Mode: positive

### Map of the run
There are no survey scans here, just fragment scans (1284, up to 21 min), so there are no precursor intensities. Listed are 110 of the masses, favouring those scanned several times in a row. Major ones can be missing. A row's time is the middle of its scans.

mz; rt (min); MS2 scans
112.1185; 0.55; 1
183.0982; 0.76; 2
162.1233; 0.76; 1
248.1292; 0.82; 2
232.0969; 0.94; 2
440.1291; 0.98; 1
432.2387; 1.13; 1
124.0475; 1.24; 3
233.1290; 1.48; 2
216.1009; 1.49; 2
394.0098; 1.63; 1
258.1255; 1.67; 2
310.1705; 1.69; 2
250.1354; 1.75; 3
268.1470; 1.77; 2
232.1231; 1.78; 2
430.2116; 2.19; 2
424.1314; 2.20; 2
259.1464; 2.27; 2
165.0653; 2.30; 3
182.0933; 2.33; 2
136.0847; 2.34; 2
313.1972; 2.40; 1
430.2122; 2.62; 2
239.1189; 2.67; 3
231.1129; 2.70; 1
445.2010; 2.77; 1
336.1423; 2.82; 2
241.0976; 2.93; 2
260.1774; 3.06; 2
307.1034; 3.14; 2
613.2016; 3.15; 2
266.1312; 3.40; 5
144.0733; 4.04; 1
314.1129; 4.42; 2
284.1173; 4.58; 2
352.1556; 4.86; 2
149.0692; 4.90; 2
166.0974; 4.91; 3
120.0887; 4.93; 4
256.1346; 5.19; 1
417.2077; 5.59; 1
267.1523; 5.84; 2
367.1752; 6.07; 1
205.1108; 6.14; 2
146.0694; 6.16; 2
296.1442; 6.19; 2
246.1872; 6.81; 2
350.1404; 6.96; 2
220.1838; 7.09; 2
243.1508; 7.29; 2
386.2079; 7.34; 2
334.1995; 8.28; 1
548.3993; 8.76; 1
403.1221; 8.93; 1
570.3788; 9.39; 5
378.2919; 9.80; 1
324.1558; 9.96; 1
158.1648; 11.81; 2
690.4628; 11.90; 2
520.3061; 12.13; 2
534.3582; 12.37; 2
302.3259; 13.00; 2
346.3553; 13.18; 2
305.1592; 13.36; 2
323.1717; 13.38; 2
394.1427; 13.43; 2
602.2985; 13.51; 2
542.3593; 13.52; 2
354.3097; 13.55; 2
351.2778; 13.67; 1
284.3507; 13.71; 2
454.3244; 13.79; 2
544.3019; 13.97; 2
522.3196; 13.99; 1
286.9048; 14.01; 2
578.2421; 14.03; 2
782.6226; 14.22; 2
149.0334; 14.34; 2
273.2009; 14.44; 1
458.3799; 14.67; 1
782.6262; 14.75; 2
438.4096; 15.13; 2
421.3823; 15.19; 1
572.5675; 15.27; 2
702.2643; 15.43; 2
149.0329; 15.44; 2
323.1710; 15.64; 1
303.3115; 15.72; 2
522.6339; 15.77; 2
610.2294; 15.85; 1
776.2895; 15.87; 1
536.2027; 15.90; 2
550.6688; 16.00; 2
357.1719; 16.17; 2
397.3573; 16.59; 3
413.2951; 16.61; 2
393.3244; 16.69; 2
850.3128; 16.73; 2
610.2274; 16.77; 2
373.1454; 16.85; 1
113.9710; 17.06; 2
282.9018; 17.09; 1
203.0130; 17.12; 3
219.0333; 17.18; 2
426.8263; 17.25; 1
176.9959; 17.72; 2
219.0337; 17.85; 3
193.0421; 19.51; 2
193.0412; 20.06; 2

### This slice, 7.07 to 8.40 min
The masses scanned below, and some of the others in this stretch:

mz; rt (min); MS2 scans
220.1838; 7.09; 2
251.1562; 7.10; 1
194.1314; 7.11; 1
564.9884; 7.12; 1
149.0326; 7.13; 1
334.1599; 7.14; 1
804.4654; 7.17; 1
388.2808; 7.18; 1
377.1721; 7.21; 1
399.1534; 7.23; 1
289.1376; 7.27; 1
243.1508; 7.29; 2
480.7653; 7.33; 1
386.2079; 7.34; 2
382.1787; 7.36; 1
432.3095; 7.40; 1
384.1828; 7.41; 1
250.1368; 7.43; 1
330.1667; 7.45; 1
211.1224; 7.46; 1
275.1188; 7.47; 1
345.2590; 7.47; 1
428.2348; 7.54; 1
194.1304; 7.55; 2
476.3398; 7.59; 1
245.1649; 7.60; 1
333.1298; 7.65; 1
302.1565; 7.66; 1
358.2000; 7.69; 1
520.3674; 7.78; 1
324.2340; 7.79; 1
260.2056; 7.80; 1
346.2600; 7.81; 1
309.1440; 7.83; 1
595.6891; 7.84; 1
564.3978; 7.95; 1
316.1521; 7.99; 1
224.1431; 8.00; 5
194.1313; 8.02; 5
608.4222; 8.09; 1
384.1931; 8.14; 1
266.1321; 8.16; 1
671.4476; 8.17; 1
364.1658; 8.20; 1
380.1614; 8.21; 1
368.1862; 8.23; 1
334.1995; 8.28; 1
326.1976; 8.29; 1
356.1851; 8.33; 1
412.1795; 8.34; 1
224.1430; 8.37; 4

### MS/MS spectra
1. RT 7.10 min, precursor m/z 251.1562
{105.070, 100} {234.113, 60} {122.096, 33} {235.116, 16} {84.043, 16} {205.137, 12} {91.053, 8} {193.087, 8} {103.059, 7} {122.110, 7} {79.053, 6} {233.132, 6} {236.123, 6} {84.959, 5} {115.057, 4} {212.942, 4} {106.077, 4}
Candidate ion formulas, none certain: C17H19N2+ 0.85. The first would be C17H18N2 as [M+H]+. Assuming C17H19N2+: peaks explained: 122.096 C8H12N+, 105.070 C8H9+, 91.053 C7H7+, 79.053 C6H7+. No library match.

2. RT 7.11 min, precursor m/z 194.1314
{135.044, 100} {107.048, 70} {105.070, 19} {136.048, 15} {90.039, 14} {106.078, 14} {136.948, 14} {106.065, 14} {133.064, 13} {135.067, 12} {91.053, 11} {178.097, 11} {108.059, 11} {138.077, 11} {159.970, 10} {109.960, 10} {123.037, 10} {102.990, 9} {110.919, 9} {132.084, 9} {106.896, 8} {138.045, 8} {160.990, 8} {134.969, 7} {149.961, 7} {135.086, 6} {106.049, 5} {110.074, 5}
Best ion formula, uncertain: C10H16N3O+. The call may need more than this one scan. Estimated probability 0.63.
Candidates for C10H15N3O [M+H]+, with the chance of each:
  Guanoxyfen, N=C(N)NCCCOc1ccccc1, p=24%
  N-[2-(1H-imidazol-5-yl)ethyl]-3-methylbut-2-enamide, CC(C)=CC(=O)NCCc1cnc[nH]1, p=6%
  other, p=70%
Assigned peaks:
  178.097 = C9H12N3O+ (CH4 lost)
  106.065 = C7H8N+ (C3H8N2O lost)
  105.070 = C8H9+ (C2H7N3O lost)
  91.053 = C7H7+

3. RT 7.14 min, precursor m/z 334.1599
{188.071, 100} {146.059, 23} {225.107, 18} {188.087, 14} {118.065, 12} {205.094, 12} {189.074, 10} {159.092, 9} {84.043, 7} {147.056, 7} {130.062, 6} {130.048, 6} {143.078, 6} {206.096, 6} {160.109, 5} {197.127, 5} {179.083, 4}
Best ion formula, uncertain: C17H21FN3O3+. Estimated probability 0.57.
Candidates for C17H20FN3O3 [M+H]+, with the chance of each:
  NC1(C(=O)NC(Cc2c[nH]c3ccccc23)C(=O)O)CCCC1F (in silico), p=11%
  other, p=89%
Assigned peaks:
  225.107 = C16H14F+
  197.127 = C10H17N2O2+
  188.087 = C12H11FN+
  160.109 = C6H14N3O2+
  146.059 = C9H8NO+
  130.062 = C4H8N3O2+
  130.048 = C5H8NO3+
  84.043 = C4H6NO+

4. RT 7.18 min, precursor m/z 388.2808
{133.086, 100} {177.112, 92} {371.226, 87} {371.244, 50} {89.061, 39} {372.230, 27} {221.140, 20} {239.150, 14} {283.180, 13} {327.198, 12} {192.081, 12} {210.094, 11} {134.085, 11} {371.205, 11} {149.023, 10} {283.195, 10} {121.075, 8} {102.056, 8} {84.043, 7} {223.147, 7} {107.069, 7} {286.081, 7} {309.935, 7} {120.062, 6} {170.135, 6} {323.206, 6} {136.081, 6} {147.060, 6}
Fragments with one fitting formula: 107.069 C4H11O3+, 102.056 C4H8NO2+, 89.061 C4H9O2+. No formula scored well. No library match.

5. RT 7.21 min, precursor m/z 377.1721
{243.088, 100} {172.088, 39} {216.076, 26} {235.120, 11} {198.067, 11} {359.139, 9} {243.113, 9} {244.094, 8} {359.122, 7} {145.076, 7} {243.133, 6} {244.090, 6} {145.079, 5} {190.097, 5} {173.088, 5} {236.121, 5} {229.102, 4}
Candidate ion formulas, none certain: C19H25N2O6+ 0.12. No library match.

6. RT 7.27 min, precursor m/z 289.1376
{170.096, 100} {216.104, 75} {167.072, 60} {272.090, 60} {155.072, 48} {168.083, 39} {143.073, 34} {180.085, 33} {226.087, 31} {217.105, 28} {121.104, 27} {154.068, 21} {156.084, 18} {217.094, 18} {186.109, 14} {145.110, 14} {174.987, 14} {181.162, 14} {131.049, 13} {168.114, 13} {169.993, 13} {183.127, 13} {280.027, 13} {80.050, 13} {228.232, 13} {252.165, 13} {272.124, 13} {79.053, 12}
Tentatively Voxergolide, CSCC1CN(C)C2Cc3c[nH]c4cccc(c34)C2O1 (C16H20N2OS, [M+H]+). Estimated probability 0.51.
Candidates for C16H20N2OS [M+H]+, with the chance of each:
  Voxergolide, CSCC1CN(C)C2Cc3c[nH]c4cccc(c34)C2O1, p=51%
  other, p=49%
Assigned peaks:
  180.085 = C10H14NS+
  170.096 = C12H12N+
  168.083 = C9H14NS+
  156.084 = C8H14NS+
  154.068 = C8H12NS+
  131.049 = C9H7O+
  80.050 = C5H6N+
  79.053 = C6H7+

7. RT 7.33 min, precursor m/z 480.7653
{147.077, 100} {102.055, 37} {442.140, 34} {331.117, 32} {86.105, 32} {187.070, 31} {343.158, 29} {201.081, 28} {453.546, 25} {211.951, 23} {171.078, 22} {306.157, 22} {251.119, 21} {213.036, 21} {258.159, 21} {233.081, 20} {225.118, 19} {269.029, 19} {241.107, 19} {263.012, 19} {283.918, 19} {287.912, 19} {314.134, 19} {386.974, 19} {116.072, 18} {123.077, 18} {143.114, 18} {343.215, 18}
Fragments with one fitting formula: 116.072 C5H10NO2+, 102.055 C4H8NO2+. No formula scored well. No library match.

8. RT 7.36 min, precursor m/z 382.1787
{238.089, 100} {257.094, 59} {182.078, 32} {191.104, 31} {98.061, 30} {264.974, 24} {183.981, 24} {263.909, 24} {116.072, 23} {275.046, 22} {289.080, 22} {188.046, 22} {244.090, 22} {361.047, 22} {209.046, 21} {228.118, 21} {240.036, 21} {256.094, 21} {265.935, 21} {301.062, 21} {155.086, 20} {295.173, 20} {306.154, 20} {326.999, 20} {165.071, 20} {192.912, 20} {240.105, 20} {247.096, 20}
Best ion formula, uncertain: C21H24N3O4+. Estimated probability 0.66.
Assigned peaks:
  256.094 = C15H14NO3+
  247.096 = C14H15O4+
  238.089 = C15H12NO2+
  191.104 = C7H15N2O4+
  188.046 = C9H6N3O2+
  165.071 = C13H9+
  155.086 = C12H11+
  116.072 = C5H10NO2+
  98.061 = C5H8NO+

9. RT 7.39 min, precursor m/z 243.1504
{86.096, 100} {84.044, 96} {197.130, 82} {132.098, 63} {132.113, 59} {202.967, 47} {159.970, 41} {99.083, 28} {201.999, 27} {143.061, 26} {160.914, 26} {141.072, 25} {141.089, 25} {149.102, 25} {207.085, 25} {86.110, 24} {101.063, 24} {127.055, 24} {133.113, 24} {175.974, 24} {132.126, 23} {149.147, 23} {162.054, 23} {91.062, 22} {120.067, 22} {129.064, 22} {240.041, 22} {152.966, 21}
Fragments with one fitting formula: 86.096 C5H12N+. No formula scored well. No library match.

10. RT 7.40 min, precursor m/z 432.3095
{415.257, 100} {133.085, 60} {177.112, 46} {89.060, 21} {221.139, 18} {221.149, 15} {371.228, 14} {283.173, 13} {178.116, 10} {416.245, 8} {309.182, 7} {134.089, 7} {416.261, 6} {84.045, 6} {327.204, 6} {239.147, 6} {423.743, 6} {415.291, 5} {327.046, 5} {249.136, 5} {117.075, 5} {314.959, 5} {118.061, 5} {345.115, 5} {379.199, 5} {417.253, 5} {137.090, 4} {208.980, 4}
Fragments with one fitting formula: 89.060 C4H9O2+, 84.045 C4H6NO+. No formula scored well. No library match.

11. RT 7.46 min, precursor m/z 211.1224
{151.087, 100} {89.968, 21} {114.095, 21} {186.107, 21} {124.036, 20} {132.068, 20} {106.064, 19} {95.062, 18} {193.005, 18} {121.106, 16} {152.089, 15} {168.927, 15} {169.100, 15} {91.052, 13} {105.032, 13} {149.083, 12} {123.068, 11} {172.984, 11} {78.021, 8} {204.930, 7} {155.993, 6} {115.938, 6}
Best ion formula, uncertain: C9H15N4O2+. This scan alone may not settle the call. Estimated probability 0.73.
Assigned peaks:
  151.087 = C8H11N2O+ (CH4N2O lost)
  149.083 = C7H9N4+ (C2H6O2 lost)
  106.064 = C7H8N+
  95.062 = C5H7N2+
  91.052 = C2H7N2O2+

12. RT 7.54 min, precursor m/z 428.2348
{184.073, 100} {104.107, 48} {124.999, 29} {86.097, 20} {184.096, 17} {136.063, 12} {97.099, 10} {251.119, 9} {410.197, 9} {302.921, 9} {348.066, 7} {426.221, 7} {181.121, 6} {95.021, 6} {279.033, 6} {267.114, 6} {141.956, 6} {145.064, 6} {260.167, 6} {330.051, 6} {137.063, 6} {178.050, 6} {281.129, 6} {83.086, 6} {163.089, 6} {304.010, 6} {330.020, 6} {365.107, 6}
Fragments with one fitting formula: 104.107 C5H14NO+, 86.097 C5H12N+, 83.086 C6H11+. No formula scored well. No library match.

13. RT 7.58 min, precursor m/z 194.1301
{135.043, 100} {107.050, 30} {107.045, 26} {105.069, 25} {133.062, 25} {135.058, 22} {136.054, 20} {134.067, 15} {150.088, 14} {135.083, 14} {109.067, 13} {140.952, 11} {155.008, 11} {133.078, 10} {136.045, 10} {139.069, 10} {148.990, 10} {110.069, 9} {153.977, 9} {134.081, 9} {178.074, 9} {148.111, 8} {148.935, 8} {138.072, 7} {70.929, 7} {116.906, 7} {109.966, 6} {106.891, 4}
Best ion formula, uncertain: C10H16N3O+. The call may need more than this one scan.

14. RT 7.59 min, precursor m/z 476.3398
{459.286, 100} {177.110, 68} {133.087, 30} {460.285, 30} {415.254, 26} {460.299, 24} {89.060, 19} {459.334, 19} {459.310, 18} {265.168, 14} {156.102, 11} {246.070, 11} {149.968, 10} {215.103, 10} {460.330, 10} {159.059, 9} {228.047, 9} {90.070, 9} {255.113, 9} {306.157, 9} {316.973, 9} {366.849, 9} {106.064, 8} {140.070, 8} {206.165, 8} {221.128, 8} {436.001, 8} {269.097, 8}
Precursor loses NH3 to 459.310. Fragments with one fitting formula: 89.060 C4H9O2+. No formula scored well. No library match.

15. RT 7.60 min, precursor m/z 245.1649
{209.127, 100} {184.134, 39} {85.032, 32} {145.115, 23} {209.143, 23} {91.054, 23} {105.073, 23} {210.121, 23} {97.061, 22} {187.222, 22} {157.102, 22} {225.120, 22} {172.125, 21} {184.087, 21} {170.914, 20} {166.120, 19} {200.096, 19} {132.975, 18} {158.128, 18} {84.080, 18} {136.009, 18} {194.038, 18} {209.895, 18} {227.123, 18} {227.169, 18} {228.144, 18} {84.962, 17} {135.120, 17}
Precursor loses 2 H2O to 209.143. Fragments with one fitting formula: 84.080 C5H10N+. No formula scored well. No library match.

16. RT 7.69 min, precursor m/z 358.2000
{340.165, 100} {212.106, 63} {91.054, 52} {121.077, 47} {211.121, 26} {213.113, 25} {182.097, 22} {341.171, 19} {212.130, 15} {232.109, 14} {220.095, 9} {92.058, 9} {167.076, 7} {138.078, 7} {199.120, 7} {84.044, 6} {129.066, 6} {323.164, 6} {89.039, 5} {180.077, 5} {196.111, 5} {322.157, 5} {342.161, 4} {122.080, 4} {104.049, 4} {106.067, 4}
Candidate ion formulas, none certain: C16H28N3O6+ 0.64. The first would be C16H27N3O6 as [M+H]+. Assuming C16H28N3O6+: peaks explained: 323.164 C16H23N2O5+, 213.113 C11H17O4+, 212.106 C14H14NO+, 196.111 C14H14N+, 182.097 C13H12N+, 180.077 C8H10N3O2+, 129.066 C5H9N2O2+, 121.077 C7H9N2+, 106.067 C7H8N+, 104.049 C7H6N+, 91.054 C7H7+, 89.039 C7H5+, 84.044 C4H6NO+. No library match.

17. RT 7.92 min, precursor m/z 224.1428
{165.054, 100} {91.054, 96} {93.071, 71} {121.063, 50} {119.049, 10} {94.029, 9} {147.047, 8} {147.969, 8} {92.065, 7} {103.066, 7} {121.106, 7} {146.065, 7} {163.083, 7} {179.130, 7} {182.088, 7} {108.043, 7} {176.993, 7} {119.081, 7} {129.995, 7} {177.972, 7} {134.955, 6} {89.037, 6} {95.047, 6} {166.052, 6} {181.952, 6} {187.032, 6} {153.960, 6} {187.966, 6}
Fragments with one fitting formula: 93.071 C7H9+. Candidate ion formulas, none certain: C11H18N3O2+ 0.09. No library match.

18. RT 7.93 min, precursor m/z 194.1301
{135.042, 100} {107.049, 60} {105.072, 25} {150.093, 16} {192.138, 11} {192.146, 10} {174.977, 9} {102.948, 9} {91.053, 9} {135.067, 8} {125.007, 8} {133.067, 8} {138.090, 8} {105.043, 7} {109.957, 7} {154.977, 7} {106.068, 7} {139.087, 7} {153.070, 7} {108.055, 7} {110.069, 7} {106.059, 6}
Best ion formula, uncertain: C10H16N3O+. The call may need more than this one scan.

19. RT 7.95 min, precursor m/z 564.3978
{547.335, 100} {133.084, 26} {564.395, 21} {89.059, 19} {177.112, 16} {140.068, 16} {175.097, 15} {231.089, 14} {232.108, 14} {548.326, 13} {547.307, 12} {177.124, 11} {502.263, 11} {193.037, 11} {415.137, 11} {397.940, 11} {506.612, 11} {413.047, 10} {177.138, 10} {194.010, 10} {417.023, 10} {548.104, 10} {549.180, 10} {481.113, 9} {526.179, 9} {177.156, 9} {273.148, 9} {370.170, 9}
Fragments with one fitting formula: 89.059 C4H9O2+. No formula scored well. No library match.

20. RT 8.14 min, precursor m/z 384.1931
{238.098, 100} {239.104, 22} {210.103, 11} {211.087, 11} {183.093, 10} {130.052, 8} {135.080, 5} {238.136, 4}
Candidate ion formulas, none certain: C21H26N3O4+ 0.15. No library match.

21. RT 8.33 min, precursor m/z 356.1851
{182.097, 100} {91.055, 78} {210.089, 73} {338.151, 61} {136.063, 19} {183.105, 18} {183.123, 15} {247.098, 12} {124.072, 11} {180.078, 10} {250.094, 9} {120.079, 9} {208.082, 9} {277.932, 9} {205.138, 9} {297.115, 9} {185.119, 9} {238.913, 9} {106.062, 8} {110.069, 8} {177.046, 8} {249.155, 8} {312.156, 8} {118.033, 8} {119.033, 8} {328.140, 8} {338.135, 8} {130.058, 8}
Candidate ion formulas, none certain: C16H26N3O6+ 0.12. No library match.

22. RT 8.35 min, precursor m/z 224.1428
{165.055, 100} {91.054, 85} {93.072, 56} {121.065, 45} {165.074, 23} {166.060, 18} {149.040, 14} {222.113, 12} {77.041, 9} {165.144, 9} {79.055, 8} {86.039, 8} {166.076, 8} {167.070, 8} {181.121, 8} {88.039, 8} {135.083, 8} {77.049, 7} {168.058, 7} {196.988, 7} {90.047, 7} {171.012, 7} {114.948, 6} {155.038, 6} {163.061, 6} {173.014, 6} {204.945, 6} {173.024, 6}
Fragments with one fitting formula: 93.072 C7H9+, 79.055 C6H7+. Candidate ion formulas, none certain: C11H18N3O2+ 0.21. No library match.

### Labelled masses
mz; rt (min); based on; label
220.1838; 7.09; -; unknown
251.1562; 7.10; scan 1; unknown
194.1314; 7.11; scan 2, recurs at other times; tentatively C10H16N3O+ (perhaps background, or a peak's tail)
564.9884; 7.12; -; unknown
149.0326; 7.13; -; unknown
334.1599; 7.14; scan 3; tentatively C17H21FN3O3+
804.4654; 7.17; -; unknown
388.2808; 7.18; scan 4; unknown
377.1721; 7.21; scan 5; unknown
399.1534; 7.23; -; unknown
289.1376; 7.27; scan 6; tentatively Voxergolide, C16H20N2OS [M+H]+
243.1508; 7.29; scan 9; unknown
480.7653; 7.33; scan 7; unknown
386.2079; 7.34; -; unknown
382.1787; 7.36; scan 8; tentatively C21H24N3O4+
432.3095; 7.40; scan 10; unknown
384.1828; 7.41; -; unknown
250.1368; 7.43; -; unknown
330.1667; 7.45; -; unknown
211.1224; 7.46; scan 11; tentatively C9H15N4O2+
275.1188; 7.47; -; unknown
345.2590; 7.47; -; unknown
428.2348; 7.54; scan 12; unknown
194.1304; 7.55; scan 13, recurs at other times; tentatively C10H16N3O+ (perhaps background, or a peak's tail)
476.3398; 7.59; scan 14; unknown
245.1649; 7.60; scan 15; unknown
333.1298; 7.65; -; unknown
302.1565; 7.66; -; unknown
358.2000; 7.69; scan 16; unknown
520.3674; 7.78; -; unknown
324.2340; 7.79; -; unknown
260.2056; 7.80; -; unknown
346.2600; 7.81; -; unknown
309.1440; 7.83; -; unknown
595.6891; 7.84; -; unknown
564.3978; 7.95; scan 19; unknown
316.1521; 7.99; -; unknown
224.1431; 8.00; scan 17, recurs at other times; unknown (perhaps background, or a peak's tail)
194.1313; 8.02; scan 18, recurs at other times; tentatively C10H16N3O+ (perhaps background, or a peak's tail)
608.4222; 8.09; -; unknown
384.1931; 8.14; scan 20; unknown
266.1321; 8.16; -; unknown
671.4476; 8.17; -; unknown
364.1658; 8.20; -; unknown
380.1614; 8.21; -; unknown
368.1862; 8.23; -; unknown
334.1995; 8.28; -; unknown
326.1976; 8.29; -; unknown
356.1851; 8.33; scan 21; unknown
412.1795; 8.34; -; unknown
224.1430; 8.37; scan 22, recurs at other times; unknown (perhaps background, or a peak's tail)